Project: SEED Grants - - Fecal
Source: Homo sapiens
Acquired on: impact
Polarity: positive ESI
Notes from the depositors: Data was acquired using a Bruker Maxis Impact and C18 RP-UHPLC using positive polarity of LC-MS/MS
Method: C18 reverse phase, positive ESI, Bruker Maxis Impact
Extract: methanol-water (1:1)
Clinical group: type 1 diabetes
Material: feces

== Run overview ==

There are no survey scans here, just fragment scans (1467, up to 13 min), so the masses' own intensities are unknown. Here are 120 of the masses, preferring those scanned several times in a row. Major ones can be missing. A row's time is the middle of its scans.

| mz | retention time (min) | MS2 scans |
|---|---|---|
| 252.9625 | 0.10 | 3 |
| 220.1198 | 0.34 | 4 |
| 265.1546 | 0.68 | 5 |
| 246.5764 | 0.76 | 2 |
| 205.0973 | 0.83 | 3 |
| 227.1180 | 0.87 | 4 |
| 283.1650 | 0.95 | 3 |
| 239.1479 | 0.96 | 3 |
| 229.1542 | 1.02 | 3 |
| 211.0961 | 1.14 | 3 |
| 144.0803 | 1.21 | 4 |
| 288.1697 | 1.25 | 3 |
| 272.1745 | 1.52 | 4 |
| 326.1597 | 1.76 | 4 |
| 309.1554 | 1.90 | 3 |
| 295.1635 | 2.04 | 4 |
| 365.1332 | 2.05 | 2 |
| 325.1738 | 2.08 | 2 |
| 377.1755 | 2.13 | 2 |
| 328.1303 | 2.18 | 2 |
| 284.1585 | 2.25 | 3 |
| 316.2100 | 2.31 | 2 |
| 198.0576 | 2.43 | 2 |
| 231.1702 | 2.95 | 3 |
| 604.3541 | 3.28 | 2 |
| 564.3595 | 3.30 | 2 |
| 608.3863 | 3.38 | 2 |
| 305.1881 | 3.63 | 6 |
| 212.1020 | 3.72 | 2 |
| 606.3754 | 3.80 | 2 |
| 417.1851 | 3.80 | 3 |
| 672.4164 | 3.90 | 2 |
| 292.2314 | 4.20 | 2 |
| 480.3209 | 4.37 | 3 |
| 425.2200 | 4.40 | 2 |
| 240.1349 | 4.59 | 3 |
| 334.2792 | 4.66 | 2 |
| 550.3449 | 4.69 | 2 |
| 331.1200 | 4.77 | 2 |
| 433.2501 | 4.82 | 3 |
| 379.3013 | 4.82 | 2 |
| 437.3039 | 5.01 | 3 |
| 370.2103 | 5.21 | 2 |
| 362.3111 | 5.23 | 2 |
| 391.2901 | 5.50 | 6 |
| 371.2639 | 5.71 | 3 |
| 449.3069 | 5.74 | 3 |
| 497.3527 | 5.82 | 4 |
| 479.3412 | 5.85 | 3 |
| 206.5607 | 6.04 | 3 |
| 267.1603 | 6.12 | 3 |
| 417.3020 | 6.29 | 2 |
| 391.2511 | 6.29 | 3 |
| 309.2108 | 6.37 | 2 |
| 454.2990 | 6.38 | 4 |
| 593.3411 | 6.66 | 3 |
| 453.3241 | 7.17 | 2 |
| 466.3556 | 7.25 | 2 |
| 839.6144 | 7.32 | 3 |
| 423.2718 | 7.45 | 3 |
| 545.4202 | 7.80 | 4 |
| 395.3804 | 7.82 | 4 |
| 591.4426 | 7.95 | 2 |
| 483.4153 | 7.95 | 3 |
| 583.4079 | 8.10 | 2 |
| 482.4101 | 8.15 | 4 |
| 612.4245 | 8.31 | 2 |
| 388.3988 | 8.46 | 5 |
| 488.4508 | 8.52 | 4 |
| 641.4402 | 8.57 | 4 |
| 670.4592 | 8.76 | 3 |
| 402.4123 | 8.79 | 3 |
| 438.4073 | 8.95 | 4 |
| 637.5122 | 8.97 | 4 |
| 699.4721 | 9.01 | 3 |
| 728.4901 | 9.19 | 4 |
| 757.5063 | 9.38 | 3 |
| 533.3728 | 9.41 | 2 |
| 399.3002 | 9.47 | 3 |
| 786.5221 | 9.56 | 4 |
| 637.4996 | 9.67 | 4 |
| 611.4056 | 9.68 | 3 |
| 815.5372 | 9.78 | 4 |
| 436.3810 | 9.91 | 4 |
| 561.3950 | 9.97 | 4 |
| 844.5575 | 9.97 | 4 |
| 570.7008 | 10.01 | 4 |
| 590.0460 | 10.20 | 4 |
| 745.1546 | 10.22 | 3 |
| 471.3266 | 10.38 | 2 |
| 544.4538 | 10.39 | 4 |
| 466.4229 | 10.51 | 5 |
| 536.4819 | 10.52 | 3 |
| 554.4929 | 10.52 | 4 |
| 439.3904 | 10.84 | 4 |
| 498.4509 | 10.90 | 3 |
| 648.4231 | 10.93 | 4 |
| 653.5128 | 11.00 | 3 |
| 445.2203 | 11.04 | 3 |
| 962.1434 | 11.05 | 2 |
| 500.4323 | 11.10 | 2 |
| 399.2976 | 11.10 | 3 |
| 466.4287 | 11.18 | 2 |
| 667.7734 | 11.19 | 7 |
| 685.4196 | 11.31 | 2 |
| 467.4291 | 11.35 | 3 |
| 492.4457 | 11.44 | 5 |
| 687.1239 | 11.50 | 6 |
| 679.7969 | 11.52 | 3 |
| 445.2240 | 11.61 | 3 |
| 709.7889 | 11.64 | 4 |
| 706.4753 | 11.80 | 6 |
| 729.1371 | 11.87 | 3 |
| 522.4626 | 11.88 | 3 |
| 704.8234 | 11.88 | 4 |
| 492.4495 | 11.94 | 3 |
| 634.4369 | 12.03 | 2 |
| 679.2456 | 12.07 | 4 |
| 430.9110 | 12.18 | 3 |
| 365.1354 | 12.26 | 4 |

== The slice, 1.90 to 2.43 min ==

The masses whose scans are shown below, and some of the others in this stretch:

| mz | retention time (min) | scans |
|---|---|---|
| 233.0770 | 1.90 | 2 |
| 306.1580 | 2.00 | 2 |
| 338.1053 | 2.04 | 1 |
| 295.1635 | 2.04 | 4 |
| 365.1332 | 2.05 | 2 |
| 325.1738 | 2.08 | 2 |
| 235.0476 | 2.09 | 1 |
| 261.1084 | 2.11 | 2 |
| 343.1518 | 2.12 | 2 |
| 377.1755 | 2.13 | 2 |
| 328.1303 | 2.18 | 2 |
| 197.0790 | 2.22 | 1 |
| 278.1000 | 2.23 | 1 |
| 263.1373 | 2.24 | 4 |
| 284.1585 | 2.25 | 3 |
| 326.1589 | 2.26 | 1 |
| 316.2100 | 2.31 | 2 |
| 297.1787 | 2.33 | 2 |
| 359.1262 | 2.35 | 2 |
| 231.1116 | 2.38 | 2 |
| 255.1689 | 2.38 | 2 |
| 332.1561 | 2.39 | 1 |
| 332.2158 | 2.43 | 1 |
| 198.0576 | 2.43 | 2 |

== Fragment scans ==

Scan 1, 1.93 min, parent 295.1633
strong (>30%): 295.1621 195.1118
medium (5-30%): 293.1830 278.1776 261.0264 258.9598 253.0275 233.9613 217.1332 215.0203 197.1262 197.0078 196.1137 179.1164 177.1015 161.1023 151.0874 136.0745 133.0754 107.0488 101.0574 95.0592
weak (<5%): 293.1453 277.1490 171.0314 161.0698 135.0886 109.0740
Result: Ion C15H23N2O4+, likely [M+H]+ of C15H22N2O4; structure open. A better scan would help confirm this.
Peak formulas, by exact mass:
- 295.1621: precursor
- 217.1332: C13H17N2O+ (loss of C2H6O3)
- 197.1262: C10H17N2O2+ (loss of C5H6O2)
- 195.1118: C10H15N2O2+
- 179.1164: C10H15N2O+
- 177.1015: C10H13N2O+
- 161.0698: C9H9N2O+
- 151.0874: C8H11N2O+
- 136.0745: C8H10NO+
- 133.0754: C8H9N2+
- 107.0488: C7H7O+
- 95.0592: C5H7N2+

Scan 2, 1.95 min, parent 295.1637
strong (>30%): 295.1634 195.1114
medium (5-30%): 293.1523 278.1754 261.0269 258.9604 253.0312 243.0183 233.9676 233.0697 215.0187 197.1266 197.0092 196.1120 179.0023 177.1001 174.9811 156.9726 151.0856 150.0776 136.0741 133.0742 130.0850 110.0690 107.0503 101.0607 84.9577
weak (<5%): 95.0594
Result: Ion C15H23N2O4+, likely [M+H]+ of C15H22N2O4; structure open. A better scan would help confirm this.
Peak formulas, by exact mass:
- 295.1634: precursor
- 197.1266: C10H17N2O2+ (loss of C5H6O2)
- 195.1114: C10H15N2O2+
- 151.0856: C8H11N2O+
- 150.0776: C5H12NO4+
- 136.0741: C8H10NO+
- 133.0742: C8H9N2+
- 130.0850: C6H12NO2+
- 107.0503: C7H7O+
- 101.0607: C5H9O2+
- 95.0594: C5H7N2+

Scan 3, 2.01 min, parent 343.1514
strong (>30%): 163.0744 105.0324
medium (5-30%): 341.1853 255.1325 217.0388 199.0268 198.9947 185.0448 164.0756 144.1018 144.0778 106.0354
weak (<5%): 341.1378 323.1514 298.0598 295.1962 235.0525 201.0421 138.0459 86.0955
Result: [M+H]+ of C20H22O5; a weak lead is Di(propylene glycol) dibenzoate, CC(COCC(C)OC(=O)c1ccccc1)OC(=O)c1ccccc1 or something close to it. A better scan would help confirm this.
Candidates for C20H22O5 [M+H]+, with the chance of each:
- Di(propylene glycol) dibenzoate, CC(COCC(C)OC(=O)c1ccccc1)OC(=O)c1ccccc1 0.29
- 2-(2-benzoyloxypropoxy)propyl benzoate, CC(COC(=O)c1ccccc1)OCC(C)OC(=O)c1ccccc1 0.17
- 3-(3-benzoyloxypropoxy)propyl benzoate, O=C(OCCCOCCCOC(=O)c1ccccc1)c1ccccc1 0.08
- 3-(2-benzoyloxypropoxy)propyl benzoate, CC(COCCCOC(=O)c1ccccc1)OC(=O)c1ccccc1 0.03
- none of these 0.43
Peak formulas, by exact mass:
- 185.0448: C8H9O5+
- 163.0744: C10H11O2+
- 105.0324: C7H5O+

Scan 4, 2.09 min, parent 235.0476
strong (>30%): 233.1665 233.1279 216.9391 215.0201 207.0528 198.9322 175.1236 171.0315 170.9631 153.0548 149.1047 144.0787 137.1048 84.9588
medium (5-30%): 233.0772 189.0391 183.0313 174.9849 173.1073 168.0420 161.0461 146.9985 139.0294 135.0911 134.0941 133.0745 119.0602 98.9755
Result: Mass differences fit CO to 207.0528, CH2O2 + H2O to 171.0315, C2H2O3 to 161.0461. No confident formula. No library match.

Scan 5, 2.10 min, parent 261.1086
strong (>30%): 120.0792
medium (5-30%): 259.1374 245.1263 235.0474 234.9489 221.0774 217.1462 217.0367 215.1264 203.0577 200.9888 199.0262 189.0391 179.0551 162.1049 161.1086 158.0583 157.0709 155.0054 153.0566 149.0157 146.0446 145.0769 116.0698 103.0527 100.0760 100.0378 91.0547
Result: Low-mass fragments fit 116.0698 C5H10NO2+, 91.0547 C7H7+. Tentative formulas, best first: C10H17N2O6+ 0.15. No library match.

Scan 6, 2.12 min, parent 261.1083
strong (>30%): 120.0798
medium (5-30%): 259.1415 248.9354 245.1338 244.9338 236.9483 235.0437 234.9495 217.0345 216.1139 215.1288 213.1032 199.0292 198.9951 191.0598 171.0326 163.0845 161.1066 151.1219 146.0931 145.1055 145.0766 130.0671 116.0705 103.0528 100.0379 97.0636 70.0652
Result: Low-mass fragments fit 116.0705 C5H10NO2+, 70.0652 C4H8N+. Tentative formulas, best first: C10H17N2O6+ 0.10. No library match.

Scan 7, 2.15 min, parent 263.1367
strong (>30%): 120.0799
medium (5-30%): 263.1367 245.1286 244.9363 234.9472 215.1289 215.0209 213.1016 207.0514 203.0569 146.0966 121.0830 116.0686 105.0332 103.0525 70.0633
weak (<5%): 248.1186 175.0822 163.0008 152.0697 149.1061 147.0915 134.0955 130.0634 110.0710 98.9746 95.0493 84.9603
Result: Tentative composition C14H19N2O3+. Class: Carboxylic acids and derivatives.
Peak formulas, by exact mass:
- 263.1367: precursor
- 245.1286: C14H17N2O2+ (loss of H2O)
- 213.1016: C13H13N2O+
- 152.0697: C8H10NO2+
- 147.0915: C9H11N2+
- 146.0966: C10H12N+
- 130.0634: C9H8N+
- 120.0799: C8H10N+
- 105.0332: C7H5O+
- 103.0525: C8H7+
- 95.0493: C6H7O+
- 70.0633: C4H8N+

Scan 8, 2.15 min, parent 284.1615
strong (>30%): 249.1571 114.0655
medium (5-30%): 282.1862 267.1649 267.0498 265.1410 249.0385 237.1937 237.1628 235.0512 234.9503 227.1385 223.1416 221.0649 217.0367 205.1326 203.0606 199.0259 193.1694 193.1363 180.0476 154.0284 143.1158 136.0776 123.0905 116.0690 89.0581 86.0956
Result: Low-mass fragments fit 116.0690 C5H10NO2+, 89.0581 C4H9O2+, 86.0956 C5H12N+. Commonly read as 86.0956 (leucine or isoleucine immonium), though other structures fit. No confident formula. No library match.

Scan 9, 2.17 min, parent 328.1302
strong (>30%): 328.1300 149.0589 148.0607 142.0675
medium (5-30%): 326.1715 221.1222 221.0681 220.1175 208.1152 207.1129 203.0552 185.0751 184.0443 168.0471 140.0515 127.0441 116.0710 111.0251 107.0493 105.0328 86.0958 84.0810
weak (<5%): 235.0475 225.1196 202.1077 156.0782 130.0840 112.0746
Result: Low-mass fragments fit 116.0710 C5H10NO2+, 86.0958 C5H12N+, 84.0810 C5H10N+. Commonly read as 86.0958 (leucine or isoleucine immonium), though other structures fit. No confident formula. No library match.

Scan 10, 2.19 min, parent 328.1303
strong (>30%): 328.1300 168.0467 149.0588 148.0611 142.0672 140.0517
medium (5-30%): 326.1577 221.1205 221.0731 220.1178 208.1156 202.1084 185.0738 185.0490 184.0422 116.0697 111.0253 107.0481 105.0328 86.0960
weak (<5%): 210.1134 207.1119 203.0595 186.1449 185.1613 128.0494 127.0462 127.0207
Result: Low-mass fragments fit 116.0697 C5H10NO2+, 86.0960 C5H12N+. Commonly read as 86.0960 (leucine or isoleucine immonium), though other structures fit. Tentative formulas, best first: C14H22N3O4S+ 0.09. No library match.

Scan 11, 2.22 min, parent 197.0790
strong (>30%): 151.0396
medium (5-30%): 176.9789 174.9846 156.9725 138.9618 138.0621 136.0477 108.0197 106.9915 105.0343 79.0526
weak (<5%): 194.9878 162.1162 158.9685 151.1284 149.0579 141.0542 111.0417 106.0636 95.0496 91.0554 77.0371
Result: Tentative composition C10H13O4+.
Candidates for C10H12O4 [M+H]+, with the chance of each:
- Ethyl vanillate, CCOC(=O)c1ccc(O)c(OC)c1 0.29
- none of these 0.71
Peak formulas, by exact mass:
- 151.0396: C8H7O3+ (loss of C2H6O)
- 149.0579: C9H9O2+ (loss of CH4O2)
- 141.0542: C7H9O3+ (loss of C3H4O)
- 105.0343: C7H5O+ (loss of C3H8O3)
- 79.0526: C6H7+

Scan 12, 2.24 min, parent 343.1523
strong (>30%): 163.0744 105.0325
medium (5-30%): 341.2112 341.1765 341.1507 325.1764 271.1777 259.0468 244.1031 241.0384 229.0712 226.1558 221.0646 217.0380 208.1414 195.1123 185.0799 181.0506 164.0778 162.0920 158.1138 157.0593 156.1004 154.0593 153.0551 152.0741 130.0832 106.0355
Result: [M+H]+ of C20H22O5; a weak lead is Di(propylene glycol) dibenzoate, CC(COCC(C)OC(=O)c1ccccc1)OC(=O)c1ccccc1 or something close to it.
Candidates for C20H22O5 [M+H]+, with the chance of each:
- Di(propylene glycol) dibenzoate, CC(COCC(C)OC(=O)c1ccccc1)OC(=O)c1ccccc1 0.45
- 2-(2-benzoyloxypropoxy)propyl benzoate, CC(COC(=O)c1ccccc1)OCC(C)OC(=O)c1ccccc1 0.19
- 3-(3-benzoyloxypropoxy)propyl benzoate, O=C(OCCCOCCCOC(=O)c1ccccc1)c1ccccc1 0.10
- 3-(2-benzoyloxypropoxy)propyl benzoate, CC(COCCCOC(=O)c1ccccc1)OC(=O)c1ccccc1 0.03
- none of these 0.23
Peak formulas, by exact mass:
- 185.0799: C9H13O4+
- 181.0506: C9H9O4+
- 163.0744: C10H11O2+
- 153.0551: C8H9O3+
- 105.0325: C7H5O+

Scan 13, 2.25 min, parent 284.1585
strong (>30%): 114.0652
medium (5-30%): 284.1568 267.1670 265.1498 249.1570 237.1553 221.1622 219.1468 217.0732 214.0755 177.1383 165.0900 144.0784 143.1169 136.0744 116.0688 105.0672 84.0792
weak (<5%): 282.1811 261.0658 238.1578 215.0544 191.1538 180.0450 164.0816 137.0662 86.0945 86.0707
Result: Low-mass fragments fit 116.0688 C5H10NO2+, 84.0792 C5H10N+. No confident formula. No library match.

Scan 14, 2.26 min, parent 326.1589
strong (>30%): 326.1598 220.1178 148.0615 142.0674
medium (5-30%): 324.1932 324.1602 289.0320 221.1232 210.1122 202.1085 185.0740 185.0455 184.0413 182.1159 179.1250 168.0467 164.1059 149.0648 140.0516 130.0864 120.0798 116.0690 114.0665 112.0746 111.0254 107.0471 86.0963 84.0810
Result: Low-mass fragments fit 116.0690 C5H10NO2+, 86.0963 C5H12N+, 84.0810 C5H10N+. No confident formula. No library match.

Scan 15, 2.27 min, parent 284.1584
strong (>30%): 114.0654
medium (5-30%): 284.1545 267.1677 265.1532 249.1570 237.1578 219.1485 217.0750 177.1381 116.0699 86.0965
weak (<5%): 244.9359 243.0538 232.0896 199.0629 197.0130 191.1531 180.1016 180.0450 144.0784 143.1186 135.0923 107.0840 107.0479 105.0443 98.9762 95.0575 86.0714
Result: Low-mass fragments fit 116.0699 C5H10NO2+, 86.0965 C5H12N+. Tentative formulas, best first: C13H22N3O4+ 0.10. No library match.

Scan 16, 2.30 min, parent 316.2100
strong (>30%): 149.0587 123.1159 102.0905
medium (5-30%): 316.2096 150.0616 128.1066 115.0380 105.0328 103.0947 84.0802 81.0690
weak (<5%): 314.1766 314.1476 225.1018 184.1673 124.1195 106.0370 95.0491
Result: Ion C16H30NO5+, likely [M+H]+ of C16H29NO5; structure open. Class: Fatty Acyls.
Candidates for C16H29NO5 [M+H]+, with the chance of each:
- COC(=O)CCC(=O)OCCN1C(C)(C)CC(O)CC1(C)C 0.21
- COC(=O)CCC(=O)OC1CC(C)(C)N(CCO)C(C)(C)C1 (in silico) 0.06
- none of these 0.73
Peak formulas, by exact mass:
- 316.2096: precursor
- 149.0587: C9H9O2+
- 128.1066: C7H14NO+
- 123.1159: C9H15+
- 115.0380: C5H7O3+
- 105.0328: C7H5O+
- 102.0905: C5H12NO+
- 84.0802: C5H10N+
- 81.0690: C6H9+

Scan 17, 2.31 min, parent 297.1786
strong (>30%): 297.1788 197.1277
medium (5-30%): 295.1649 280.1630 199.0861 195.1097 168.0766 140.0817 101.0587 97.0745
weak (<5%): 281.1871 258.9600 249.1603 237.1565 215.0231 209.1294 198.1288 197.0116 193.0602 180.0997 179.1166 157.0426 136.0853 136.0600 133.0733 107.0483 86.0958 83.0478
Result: Low-mass fragments fit 86.0958 C5H12N+. Tentative formulas, best first: C15H25N2O4+ 0.32. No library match.

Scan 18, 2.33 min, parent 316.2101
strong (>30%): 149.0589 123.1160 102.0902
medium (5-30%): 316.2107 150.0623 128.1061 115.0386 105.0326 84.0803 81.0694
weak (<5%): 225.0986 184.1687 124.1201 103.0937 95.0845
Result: Ion C16H30NO5+, likely [M+H]+ of C16H29NO5; structure open. Class: Fatty Acyls.
Candidates for C16H29NO5 [M+H]+, with the chance of each:
- COC(=O)CCC(=O)OCCN1C(C)(C)CC(O)CC1(C)C 0.21
- COC(=O)CCC(=O)OC1CC(C)(C)N(CCO)C(C)(C)C1 (in silico) 0.06
- none of these 0.73
Peak formulas, by exact mass:
- 316.2107: precursor
- 149.0589: C9H9O2+
- 128.1061: C7H14NO+
- 123.1160: C9H15+
- 115.0386: C5H7O3+
- 105.0326: C7H5O+
- 102.0902: C5H12NO+
- 84.0803: C5H10N+
- 81.0694: C6H9+

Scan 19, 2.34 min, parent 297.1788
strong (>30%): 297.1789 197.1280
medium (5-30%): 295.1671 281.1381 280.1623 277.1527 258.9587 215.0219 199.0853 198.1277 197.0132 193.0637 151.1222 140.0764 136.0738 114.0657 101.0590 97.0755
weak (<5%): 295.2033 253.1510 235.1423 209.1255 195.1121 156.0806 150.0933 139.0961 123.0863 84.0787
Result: Mass differences fit C6H10O4 to 151.1222. Tentative formulas, best first: C15H25N2O4+ 0.52. Top candidate: [M+H]+ of C15H24N2O4. Under C15H25N2O4+: assigned product ions: 235.1423 C13H19N2O2+, 199.0853 C12H11N2O+, 198.1277 C14H16N+, 197.1280 C10H17N2O2+, 195.1121 C10H15N2O2+, 156.0806 C11H10N+, 151.1222 C9H15N2+, 101.0590 C5H9O2+, 97.0755 C5H9N2+. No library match.

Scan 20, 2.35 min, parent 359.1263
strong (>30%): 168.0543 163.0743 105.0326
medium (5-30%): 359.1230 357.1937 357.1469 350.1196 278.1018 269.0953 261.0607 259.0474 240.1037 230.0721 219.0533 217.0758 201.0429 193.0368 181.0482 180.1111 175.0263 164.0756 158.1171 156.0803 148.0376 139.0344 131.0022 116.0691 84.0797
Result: Low-mass fragments fit 116.0691 C5H10NO2+, 84.0797 C5H10N+. No confident formula. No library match.

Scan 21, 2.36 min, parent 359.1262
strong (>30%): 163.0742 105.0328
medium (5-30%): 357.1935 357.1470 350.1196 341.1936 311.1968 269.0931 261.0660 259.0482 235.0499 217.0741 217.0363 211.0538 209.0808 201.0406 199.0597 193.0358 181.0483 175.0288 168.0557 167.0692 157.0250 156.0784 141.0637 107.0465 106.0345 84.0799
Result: Low-mass fragments fit 84.0799 C5H10N+. Tentative formulas, best first: C18H19N2O6+ 0.10. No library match.

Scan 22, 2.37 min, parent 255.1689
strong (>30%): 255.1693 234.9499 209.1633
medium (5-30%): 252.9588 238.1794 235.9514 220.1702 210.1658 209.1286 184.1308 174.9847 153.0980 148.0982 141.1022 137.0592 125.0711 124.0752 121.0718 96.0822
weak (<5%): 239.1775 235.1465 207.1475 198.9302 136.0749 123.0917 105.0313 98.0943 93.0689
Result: Ion C13H23N2O3+, likely [M+H]+ of C13H22N2O3; structure open. A better scan would help confirm this.
Peak formulas, by exact mass:
- 209.1633: C12H21N2O+ (loss of CH2O2)
- 209.1286: C11H17N2O2+ (loss of C2H6O)
- 207.1475: C12H19N2O+ (loss of CH4O2)
- 148.0982: C6H14NO3+
- 141.1022: C7H13N2O+
- 137.0592: C8H9O2+
- 136.0749: C8H10NO+
- 125.0711: C6H9N2O+
- 124.0752: C7H10NO+
- 123.0917: C7H11N2+
- 96.0822: C6H10N+
- 93.0689: C7H9+

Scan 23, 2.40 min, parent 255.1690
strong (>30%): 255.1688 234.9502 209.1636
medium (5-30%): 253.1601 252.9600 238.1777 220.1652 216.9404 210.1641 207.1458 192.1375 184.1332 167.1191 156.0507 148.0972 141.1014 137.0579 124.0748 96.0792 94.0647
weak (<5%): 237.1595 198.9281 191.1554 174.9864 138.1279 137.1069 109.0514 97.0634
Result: Ion C13H23N2O3+, likely [M+H]+ of C13H22N2O3; structure open. A better scan would help confirm this.
Peak formulas, by exact mass:
- 255.1688: precursor
- 237.1595: C13H21N2O2+ (loss of H2O)
- 209.1636: C12H21N2O+ (loss of CH2O2)
- 192.1375: C12H18NO+ (loss of CH5NO2)
- 191.1554: C12H19N2+ (loss of CH2O2 + H2O)
- 184.1332: C10H18NO2+ (loss of C3H5NO)
- 167.1191: C9H15N2O+ (loss of C4H8O2)
- 148.0972: C6H14NO3+
- 141.1014: C7H13N2O+
- 138.1279: C9H16N+
- 137.1069: C8H13N2+
- 137.0579: C8H9O2+
- 124.0748: C7H10NO+
- 97.0634: C6H9O+
- 96.0792: C6H10N+
- 94.0647: C6H8N+

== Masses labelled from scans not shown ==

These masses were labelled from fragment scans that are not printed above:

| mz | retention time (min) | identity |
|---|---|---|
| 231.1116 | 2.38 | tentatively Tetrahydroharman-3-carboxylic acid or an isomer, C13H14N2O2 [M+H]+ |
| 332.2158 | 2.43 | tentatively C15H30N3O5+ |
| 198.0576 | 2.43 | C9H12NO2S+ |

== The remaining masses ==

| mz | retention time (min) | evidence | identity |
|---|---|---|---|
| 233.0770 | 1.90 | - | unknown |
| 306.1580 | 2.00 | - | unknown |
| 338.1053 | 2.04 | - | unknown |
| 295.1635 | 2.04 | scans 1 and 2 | probably C15H22N2O4 [M+H]+ |
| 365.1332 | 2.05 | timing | probably [M+Na]+ of the molecule that gives 343.1518 (tentatively Di(propylene glycol) dibenzoate or an isomer), usually a lab contaminant |
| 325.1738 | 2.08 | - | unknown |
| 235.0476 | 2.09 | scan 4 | unknown |
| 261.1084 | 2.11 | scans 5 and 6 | unknown |
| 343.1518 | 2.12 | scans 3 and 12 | tentatively Di(propylene glycol) dibenzoate or an isomer, C20H22O5 [M+H]+, usually a lab contaminant |
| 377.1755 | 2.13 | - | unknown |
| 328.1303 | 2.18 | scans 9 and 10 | unknown |
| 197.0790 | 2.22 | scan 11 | tentatively C10H13O4+ |
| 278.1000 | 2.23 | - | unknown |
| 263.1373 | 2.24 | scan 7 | tentatively C14H19N2O3+ |
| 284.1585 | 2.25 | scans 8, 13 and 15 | unknown |
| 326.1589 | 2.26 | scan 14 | unknown |
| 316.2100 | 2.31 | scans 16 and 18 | probably C16H29NO5 [M+H]+ |
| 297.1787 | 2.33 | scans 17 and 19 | unknown |
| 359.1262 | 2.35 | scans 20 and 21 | unknown |
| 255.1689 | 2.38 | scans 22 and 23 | probably C13H22N2O3 [M+H]+ |
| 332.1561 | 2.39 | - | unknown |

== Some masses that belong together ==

- At 2.12 min, 2 masses probably come from one molecule, tentatively Di(propylene glycol) dibenzoate or an isomer (C20H22O5), usually a lab contaminant: 343.1518 [M+H]+ and 365.1332 [M+Na]+.